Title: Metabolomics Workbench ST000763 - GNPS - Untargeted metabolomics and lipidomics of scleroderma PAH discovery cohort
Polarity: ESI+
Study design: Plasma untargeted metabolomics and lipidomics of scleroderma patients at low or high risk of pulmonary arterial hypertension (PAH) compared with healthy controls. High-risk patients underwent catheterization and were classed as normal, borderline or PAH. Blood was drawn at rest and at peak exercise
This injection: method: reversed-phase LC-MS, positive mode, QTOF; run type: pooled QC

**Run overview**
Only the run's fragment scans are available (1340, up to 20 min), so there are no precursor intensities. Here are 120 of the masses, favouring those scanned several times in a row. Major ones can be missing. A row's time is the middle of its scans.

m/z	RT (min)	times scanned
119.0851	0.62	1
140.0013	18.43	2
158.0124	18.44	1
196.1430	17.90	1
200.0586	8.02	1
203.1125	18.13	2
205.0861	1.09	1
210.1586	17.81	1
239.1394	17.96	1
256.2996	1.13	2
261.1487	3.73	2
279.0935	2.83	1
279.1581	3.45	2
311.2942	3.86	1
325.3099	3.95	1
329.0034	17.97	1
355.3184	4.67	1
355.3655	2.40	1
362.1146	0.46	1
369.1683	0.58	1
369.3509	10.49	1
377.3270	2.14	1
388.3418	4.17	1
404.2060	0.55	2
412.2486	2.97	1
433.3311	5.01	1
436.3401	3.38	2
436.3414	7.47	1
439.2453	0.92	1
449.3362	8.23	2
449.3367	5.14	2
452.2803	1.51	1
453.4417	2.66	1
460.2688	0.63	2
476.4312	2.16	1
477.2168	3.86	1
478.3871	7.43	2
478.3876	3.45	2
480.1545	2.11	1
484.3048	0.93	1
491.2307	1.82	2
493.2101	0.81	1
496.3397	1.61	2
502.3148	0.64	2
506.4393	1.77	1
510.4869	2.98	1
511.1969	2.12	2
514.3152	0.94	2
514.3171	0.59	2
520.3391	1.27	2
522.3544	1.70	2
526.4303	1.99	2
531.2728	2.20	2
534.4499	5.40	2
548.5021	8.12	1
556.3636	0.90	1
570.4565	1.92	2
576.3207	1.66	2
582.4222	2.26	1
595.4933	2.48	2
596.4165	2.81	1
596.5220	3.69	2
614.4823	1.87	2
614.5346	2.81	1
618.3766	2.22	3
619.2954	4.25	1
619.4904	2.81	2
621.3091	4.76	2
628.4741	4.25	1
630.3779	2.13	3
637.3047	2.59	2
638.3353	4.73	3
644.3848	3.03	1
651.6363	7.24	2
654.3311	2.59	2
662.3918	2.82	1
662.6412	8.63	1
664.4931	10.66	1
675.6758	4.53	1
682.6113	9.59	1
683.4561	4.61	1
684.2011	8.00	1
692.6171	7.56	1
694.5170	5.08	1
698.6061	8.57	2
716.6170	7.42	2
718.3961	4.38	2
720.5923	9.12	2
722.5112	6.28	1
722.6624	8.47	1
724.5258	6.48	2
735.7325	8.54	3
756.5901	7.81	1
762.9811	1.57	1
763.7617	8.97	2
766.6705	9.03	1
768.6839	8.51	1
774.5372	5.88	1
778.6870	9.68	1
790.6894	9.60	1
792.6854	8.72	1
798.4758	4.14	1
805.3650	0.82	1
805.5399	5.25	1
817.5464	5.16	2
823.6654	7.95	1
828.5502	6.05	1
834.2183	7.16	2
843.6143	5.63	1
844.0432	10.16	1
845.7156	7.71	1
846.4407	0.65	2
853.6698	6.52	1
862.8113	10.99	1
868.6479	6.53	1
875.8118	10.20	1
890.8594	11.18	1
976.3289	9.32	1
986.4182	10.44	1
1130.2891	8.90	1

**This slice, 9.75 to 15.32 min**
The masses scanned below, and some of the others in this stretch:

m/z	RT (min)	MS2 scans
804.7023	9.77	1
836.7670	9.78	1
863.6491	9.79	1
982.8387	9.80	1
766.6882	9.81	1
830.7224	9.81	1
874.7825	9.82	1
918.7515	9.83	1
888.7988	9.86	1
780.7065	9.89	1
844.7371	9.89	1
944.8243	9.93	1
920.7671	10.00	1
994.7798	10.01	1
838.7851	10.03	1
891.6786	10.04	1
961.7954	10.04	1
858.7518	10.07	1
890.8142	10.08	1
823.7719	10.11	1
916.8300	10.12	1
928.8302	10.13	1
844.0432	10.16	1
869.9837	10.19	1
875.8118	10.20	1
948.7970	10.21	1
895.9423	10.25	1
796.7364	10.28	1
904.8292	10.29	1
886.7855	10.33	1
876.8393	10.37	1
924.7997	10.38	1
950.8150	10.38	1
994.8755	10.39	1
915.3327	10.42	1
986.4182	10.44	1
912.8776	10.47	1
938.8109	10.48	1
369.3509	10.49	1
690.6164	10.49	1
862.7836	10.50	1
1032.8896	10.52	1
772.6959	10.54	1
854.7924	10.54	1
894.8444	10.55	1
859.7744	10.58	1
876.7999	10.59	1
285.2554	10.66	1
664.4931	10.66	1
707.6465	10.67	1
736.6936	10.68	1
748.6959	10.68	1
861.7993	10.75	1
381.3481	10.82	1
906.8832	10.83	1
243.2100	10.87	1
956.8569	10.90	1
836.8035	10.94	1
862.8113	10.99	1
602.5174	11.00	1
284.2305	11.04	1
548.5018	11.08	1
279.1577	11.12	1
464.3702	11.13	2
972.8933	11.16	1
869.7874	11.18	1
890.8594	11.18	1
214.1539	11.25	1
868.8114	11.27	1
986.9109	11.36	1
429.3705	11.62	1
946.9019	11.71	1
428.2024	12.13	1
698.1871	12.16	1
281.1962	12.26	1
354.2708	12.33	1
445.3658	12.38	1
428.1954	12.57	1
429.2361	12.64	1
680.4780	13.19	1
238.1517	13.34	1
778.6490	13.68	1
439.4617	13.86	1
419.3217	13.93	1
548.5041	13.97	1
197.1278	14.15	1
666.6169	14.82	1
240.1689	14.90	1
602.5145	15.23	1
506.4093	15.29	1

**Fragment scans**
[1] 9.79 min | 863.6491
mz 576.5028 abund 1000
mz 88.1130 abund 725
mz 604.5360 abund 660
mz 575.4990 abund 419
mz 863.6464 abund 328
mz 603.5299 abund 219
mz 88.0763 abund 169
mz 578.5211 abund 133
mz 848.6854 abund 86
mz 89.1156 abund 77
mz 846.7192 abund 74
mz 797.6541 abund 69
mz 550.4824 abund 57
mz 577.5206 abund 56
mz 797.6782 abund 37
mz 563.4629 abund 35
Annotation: Best ion formula, uncertain: C53H92KO6+.
Peak formulas, by exact mass:
863.6464 C53H92KO6+ precursor
604.5360 C41H73K+•
603.5299 C41H72K+
578.5211 C39H71K+•
577.5206 C37H69O4+
576.5028 C39H69K+•

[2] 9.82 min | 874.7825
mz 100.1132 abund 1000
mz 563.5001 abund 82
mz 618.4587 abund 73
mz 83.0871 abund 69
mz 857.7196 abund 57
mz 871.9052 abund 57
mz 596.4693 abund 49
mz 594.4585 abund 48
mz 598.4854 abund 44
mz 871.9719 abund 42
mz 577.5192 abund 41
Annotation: Best ion formula, uncertain: C55H104NO6+. A better scan would help confirm this.

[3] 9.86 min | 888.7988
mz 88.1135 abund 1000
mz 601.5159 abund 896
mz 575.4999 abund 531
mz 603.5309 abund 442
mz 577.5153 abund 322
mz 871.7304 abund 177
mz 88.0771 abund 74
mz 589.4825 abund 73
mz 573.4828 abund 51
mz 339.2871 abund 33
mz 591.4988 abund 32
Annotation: Best ion formula, uncertain: C56H106NO6+. A better scan would help confirm this.

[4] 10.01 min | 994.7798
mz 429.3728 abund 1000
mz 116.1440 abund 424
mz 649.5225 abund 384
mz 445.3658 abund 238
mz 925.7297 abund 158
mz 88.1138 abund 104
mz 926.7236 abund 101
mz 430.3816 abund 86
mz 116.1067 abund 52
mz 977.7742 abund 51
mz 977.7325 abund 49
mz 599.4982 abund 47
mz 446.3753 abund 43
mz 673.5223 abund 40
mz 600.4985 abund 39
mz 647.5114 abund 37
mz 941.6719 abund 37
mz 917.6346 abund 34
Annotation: The ion is best explained as C65H104NO6+.
Peak formulas, by exact mass:
926.7236 C60H96NO6+ (C5H8 lost)
925.7297 C61H97O6+ (C4H7N lost)
445.3658 C29H49O3+
429.3728 C29H49O2+
116.1440 C7H18N+
116.1067 C6H14NO+

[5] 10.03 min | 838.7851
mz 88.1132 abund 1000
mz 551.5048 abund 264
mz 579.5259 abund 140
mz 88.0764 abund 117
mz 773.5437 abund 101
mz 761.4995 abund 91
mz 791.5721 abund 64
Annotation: Ion formula C52H104NO6+; adduct and structure open. A better scan would help confirm this.

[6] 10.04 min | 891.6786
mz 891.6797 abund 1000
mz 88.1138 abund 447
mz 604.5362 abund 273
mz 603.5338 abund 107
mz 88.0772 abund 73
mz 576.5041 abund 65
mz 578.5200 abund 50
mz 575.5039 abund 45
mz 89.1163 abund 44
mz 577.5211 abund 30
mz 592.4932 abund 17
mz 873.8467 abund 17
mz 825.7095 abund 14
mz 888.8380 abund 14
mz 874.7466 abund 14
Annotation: Best ion formula, uncertain: C55H96KO6+. (p = 0.89). Likely class: Glycerolipids. Another ion of the same compound would help confirm this.
Peak formulas, by exact mass:
891.6797 C55H96KO6+ precursor
604.5362 C41H73K+•
603.5338 C39H71O4+
578.5200 C39H71K+•
577.5211 C37H69O4+
576.5041 C39H69K+•
575.5039 C37H67O4+

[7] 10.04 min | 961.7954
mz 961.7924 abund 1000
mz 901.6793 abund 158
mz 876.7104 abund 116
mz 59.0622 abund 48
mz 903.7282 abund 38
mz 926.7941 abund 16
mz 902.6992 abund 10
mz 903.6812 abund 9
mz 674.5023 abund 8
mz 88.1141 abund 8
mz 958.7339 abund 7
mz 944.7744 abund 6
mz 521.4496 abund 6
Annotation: Best ion formula, uncertain: C61H105N2O6+. Another ion of the same compound would help confirm this.

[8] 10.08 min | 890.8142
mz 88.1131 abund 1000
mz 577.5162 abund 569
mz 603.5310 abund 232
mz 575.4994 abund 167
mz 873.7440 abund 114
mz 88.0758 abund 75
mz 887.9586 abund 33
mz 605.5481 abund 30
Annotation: Ion formula C56H108NO6+; adduct and structure open. (p = 0.96). Likely class: Glycerolipids. A better scan would help confirm this.
Peak formulas, by exact mass:
577.5162 C37H69O4+

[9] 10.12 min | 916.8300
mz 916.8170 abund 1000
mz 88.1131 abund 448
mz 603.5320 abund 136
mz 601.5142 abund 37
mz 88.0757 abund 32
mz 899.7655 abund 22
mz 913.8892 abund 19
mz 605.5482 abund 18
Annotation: Ion formula C58H110NO6+; adduct and structure open. (p = 0.96). Likely class: Glycerolipids. A better scan would help confirm this.
Peak formulas, by exact mass:
605.5482 C39H73O4+
603.5320 C39H71O4+

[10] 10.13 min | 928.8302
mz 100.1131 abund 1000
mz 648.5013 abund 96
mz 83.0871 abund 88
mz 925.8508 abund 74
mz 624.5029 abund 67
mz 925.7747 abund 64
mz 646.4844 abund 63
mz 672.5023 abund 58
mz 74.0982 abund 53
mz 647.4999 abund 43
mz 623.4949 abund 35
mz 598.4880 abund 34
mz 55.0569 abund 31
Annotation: Best ion formula, uncertain: C59H110NO6+. (p = 0.86) Likely class: Glycerolipids. A better scan would help confirm this.

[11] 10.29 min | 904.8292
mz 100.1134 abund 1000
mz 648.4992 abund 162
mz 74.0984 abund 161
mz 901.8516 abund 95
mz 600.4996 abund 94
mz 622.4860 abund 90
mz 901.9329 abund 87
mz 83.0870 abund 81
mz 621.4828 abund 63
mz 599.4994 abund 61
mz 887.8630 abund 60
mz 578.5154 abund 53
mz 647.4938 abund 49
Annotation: Ion formula C57H110NO6+; adduct and structure open. A better scan would help confirm this.

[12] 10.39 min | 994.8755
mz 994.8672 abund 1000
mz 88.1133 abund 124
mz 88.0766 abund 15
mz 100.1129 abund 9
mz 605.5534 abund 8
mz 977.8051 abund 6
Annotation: Fragments with one fitting formula: 100.1129 C6H14N+, 88.0766 C4H10NO+.

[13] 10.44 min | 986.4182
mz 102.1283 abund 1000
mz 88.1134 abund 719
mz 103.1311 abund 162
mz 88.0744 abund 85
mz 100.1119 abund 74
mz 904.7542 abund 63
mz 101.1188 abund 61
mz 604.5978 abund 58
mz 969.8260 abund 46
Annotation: Fragments with one fitting formula: 102.1283 C6H16N+, 100.1119 C6H14N+.

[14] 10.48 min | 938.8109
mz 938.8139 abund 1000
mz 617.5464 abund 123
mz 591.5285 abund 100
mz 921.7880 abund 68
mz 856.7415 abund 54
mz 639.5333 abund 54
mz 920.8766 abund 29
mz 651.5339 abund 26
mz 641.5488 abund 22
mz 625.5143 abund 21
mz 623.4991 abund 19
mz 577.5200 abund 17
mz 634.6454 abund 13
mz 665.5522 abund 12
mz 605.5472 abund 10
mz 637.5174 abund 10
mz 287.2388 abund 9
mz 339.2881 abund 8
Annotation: Ion formula C60H108NO6+; adduct and structure open.

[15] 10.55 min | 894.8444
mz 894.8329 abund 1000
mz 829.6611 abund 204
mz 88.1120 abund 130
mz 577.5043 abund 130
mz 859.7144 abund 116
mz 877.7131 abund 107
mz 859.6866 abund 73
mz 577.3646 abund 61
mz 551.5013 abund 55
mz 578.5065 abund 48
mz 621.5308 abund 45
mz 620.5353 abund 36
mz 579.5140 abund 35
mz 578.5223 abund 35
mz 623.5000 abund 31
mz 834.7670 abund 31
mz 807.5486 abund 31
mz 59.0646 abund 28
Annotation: Best ion formula, uncertain: C56H112NO6+.

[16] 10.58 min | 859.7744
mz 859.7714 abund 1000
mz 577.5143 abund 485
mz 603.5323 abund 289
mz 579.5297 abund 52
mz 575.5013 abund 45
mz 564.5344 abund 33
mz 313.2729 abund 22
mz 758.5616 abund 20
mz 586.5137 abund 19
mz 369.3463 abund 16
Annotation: Best ion formula, uncertain: C55H103O6+. A better scan would help confirm this.

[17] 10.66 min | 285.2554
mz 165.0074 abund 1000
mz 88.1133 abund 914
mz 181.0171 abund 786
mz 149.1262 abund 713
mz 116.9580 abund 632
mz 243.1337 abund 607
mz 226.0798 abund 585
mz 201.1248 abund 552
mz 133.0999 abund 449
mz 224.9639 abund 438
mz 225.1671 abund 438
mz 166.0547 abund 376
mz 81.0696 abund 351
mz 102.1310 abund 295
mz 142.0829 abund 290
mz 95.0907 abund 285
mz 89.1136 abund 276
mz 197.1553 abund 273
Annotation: Fragments with one fitting formula: 81.0696 C6H9+.

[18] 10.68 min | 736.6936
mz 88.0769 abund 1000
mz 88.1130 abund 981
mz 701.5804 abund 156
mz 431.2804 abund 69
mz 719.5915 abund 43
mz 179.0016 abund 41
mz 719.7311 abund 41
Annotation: Ion formula C50H90NO2+; adduct and structure open. A better scan would help confirm this.

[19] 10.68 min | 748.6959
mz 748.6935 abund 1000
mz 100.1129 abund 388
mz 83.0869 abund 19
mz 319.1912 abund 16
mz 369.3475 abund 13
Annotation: Best ion formula, uncertain: C51H90NO2+. (p = 0.43)

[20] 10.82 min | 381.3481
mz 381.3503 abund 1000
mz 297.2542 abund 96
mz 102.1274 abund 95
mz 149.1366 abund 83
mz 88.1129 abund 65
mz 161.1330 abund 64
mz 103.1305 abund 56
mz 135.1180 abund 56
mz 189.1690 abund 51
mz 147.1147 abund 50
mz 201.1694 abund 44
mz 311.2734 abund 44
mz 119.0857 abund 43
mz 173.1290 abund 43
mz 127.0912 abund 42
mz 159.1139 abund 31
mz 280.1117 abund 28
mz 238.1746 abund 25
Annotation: Fragments with one fitting formula: 161.1330 C12H17+, 119.0857 C9H11+, 102.1274 C6H16N+, 88.1129 C5H14N+.

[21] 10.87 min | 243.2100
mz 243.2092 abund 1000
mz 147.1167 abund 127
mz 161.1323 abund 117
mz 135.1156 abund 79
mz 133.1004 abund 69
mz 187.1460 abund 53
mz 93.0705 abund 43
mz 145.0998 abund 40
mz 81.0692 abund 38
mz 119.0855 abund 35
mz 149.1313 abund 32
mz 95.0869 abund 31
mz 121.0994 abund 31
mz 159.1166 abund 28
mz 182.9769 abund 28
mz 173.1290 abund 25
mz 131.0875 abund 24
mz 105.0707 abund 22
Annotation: Fragments with one fitting formula: 161.1323 C12H17+, 159.1166 C12H15+, 147.1167 C11H15+, 133.1004 C10H13+, 119.0855 C9H11+, 105.0707 C8H9+, 93.0705 C7H9+, 81.0692 C6H9+.

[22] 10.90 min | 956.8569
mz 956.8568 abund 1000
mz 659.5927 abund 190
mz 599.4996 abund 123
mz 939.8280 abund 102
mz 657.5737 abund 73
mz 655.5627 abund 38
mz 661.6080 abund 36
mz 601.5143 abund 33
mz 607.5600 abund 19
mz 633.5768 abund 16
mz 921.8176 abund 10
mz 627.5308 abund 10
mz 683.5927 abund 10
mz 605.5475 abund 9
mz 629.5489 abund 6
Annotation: Precursor ion composition C61H114NO6+; no structure assigned.
Peak formulas, by exact mass:
956.8568 C61H114NO6+ precursor
605.5475 C39H73O4+

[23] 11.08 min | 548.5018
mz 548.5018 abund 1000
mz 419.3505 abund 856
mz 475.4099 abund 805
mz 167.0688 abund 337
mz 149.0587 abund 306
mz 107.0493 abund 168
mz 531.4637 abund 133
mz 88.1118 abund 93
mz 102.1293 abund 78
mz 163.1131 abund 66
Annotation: Best ion formula, uncertain: C35H66NO3+. This spectrum alone may not be enough to confirm it.

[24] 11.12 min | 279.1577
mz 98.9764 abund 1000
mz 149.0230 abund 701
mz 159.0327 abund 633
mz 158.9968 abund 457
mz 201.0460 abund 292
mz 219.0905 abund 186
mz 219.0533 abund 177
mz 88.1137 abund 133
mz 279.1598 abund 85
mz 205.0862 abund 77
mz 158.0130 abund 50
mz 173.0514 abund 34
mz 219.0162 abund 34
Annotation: Probably not a sample metabolite as such: calcium adduct ion, CaC10H27N2O4+. (p = 0.73)

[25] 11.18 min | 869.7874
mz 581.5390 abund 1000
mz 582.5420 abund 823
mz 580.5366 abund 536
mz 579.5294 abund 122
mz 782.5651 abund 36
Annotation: Ion formula C55H106NaO5+; adduct and structure open. Another ion of the same compound would help confirm this.

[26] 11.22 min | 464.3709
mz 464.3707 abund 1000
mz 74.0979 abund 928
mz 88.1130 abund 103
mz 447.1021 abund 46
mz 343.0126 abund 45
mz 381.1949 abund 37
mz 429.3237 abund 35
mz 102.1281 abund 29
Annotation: Ion formula C28H50NO4+; adduct and structure open. A better scan would help confirm this.

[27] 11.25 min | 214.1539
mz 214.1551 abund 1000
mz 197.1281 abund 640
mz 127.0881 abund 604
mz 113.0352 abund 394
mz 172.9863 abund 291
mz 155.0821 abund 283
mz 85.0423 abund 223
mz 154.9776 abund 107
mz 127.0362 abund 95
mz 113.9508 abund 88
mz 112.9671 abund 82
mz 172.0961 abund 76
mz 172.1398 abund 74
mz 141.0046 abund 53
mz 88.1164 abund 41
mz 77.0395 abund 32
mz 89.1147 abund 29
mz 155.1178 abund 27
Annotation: Ion C10H20N3O2+, likely [M+H]+ of C10H19N3O2; structure open.

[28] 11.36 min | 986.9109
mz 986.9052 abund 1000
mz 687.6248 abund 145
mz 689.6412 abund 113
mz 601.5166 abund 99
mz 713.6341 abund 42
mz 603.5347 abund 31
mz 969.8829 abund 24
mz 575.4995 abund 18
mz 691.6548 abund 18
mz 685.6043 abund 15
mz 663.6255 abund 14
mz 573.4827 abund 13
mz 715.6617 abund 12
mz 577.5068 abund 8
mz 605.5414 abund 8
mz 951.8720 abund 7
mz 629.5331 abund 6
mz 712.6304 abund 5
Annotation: Level 4: C63H120NO6+.
Peak formulas, by exact mass:
986.9052 C63H120NO6+ precursor
969.8829 C63H117O6+ (NH3 lost)
951.8720 C63H115O5+ (H2O + NH3 lost)
715.6617 C47H87O4+
713.6341 C46H83NO4+•
689.6412 C45H85O4+
685.6043 C44H79NO4+•
663.6255 C43H83O4+
603.5347 C39H71O4+
601.5166 C39H69O4+

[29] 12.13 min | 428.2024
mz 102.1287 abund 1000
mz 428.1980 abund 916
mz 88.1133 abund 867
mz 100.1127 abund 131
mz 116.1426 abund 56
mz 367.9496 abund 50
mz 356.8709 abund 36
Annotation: Fragments with one fitting formula: 116.1426 C7H18N+, 102.1287 C6H16N+, 100.1127 C6H14N+.

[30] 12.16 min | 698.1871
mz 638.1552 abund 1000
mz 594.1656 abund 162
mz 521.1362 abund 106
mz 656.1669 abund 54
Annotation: Tentative formulas, best first: C25H36N3O20+, score 0.17.

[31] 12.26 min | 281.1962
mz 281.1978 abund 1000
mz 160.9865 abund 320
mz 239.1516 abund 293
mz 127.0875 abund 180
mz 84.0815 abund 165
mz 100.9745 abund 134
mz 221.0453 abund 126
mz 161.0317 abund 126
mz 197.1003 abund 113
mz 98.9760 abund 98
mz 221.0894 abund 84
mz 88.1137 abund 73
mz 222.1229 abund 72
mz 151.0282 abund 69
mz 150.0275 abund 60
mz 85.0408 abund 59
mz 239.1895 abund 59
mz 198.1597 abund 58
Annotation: Losses from the precursor: C3H9N to 222.1229. Fragments with one fitting formula: 84.0815 C5H10N+. Possible markers: 84.0815 (lysine or pipecolate immonium).

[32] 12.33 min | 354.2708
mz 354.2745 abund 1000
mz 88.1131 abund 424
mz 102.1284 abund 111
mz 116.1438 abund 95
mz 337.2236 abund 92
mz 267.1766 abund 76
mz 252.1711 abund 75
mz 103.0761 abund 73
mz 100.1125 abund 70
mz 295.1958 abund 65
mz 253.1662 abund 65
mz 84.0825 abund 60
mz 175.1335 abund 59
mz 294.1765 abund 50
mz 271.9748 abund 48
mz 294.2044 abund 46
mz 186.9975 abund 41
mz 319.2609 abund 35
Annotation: Fragments with one fitting formula: 116.1438 C7H18N+, 103.0761 C5H11O2+, 102.1284 C6H16N+, 100.1125 C6H14N+.

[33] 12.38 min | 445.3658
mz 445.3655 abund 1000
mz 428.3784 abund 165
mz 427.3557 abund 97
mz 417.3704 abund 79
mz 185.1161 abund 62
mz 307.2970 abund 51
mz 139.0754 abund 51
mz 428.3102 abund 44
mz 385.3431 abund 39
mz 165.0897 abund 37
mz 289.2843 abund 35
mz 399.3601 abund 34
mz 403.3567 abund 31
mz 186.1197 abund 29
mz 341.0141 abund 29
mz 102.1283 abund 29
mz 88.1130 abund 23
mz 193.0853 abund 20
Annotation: Losses from the precursor: H2O to 427.3557, C2H2O to 403.3567, CH2O2 to 399.3601. Fragments with one fitting formula: 102.1283 C6H16N+, 88.1130 C5H14N+.

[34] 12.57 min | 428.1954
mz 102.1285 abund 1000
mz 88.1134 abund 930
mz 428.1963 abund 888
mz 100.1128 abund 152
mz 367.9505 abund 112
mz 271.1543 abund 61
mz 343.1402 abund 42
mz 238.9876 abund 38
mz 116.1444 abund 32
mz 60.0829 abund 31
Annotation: Fragments with one fitting formula: 102.1285 C6H16N+, 100.1128 C6H14N+.

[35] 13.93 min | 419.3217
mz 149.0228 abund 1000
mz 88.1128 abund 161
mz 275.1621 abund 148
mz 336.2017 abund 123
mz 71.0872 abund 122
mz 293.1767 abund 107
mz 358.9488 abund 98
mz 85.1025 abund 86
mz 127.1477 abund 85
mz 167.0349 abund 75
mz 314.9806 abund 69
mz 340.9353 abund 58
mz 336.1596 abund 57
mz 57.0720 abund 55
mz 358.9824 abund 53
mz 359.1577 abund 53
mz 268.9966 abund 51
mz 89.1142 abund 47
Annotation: Fragments with one fitting formula: 127.1477 C9H19+, 88.1128 C5H14N+.

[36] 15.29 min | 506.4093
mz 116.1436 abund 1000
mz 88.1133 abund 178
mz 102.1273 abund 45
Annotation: Tentative formulas, best first: C33H52N3O+, score 0.55. The first would be C33H51N3O as [M+H]+. If C33H52N3O+: assigned product ions: 116.1436 C7H18N+, 102.1273 C6H16N+.

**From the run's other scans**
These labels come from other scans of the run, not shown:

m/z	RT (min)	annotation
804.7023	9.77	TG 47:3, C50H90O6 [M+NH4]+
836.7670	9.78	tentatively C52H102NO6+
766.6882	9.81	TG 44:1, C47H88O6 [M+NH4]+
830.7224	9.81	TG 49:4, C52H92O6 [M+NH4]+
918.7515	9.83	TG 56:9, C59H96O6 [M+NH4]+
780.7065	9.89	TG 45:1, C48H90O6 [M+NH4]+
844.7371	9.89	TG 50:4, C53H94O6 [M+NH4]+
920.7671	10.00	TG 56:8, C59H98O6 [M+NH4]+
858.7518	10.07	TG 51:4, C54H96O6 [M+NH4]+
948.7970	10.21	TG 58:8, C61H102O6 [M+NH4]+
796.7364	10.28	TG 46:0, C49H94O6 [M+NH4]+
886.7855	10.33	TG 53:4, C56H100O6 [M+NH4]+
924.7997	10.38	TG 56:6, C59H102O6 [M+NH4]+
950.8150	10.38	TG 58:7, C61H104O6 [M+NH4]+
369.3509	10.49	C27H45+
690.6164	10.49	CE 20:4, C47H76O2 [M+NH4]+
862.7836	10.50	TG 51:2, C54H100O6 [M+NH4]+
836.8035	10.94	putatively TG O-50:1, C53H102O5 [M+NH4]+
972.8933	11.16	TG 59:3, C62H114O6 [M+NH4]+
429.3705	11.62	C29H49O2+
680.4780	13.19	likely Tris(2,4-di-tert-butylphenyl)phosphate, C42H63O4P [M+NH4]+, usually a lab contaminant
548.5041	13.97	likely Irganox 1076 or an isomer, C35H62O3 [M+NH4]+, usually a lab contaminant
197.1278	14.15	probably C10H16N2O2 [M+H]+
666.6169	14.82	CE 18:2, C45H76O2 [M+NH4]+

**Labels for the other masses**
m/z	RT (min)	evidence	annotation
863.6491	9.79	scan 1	tentatively C53H92KO6+
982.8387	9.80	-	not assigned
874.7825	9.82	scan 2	tentatively C55H104NO6+
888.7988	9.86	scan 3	tentatively C56H106NO6+
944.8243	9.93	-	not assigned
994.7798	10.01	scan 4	C65H104NO6+
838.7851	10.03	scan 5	probably C52H104NO6+
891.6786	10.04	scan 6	tentatively C55H96KO6+
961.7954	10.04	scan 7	tentatively C61H105N2O6+
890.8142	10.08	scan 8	probably C56H108NO6+
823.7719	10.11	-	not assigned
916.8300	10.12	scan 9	probably C58H110NO6+
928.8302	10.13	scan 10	tentatively C59H110NO6+
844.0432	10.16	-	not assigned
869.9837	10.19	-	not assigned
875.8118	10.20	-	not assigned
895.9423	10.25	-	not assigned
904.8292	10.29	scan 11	probably C57H110NO6+
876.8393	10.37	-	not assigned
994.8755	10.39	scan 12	not assigned
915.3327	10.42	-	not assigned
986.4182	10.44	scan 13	not assigned
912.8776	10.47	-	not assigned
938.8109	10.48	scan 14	probably C60H108NO6+
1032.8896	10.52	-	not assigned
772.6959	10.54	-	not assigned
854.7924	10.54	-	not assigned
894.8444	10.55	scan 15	tentatively C56H112NO6+
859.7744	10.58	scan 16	tentatively C55H103O6+
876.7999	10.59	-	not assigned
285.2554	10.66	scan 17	not assigned
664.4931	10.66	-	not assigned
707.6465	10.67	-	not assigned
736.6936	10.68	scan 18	probably C50H90NO2+
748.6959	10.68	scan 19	tentatively C51H90NO2+
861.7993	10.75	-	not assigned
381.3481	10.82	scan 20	not assigned
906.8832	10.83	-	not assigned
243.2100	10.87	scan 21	not assigned
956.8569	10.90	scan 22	C61H114NO6+
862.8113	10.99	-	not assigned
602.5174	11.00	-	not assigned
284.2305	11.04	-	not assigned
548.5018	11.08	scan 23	tentatively C35H66NO3+
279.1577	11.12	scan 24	probably a calcium adduct ion
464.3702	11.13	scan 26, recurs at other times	probably C28H50NO4+ (perhaps background, or a peak's tail)
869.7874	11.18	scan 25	probably C55H106NaO5+
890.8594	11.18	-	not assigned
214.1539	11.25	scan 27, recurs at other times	probably C10H19N3O2 [M+H]+ (perhaps background, or a peak's tail)
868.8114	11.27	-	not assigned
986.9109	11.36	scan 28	C63H120NO6+
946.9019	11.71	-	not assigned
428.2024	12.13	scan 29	not assigned
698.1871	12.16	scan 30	not assigned
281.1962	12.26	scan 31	not assigned
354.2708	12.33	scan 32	not assigned
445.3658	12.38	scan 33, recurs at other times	not assigned (perhaps background, or a peak's tail)
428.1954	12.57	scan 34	not assigned
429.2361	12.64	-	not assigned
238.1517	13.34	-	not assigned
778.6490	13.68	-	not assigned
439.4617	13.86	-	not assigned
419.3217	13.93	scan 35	not assigned
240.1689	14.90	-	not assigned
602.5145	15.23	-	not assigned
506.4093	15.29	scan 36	not assigned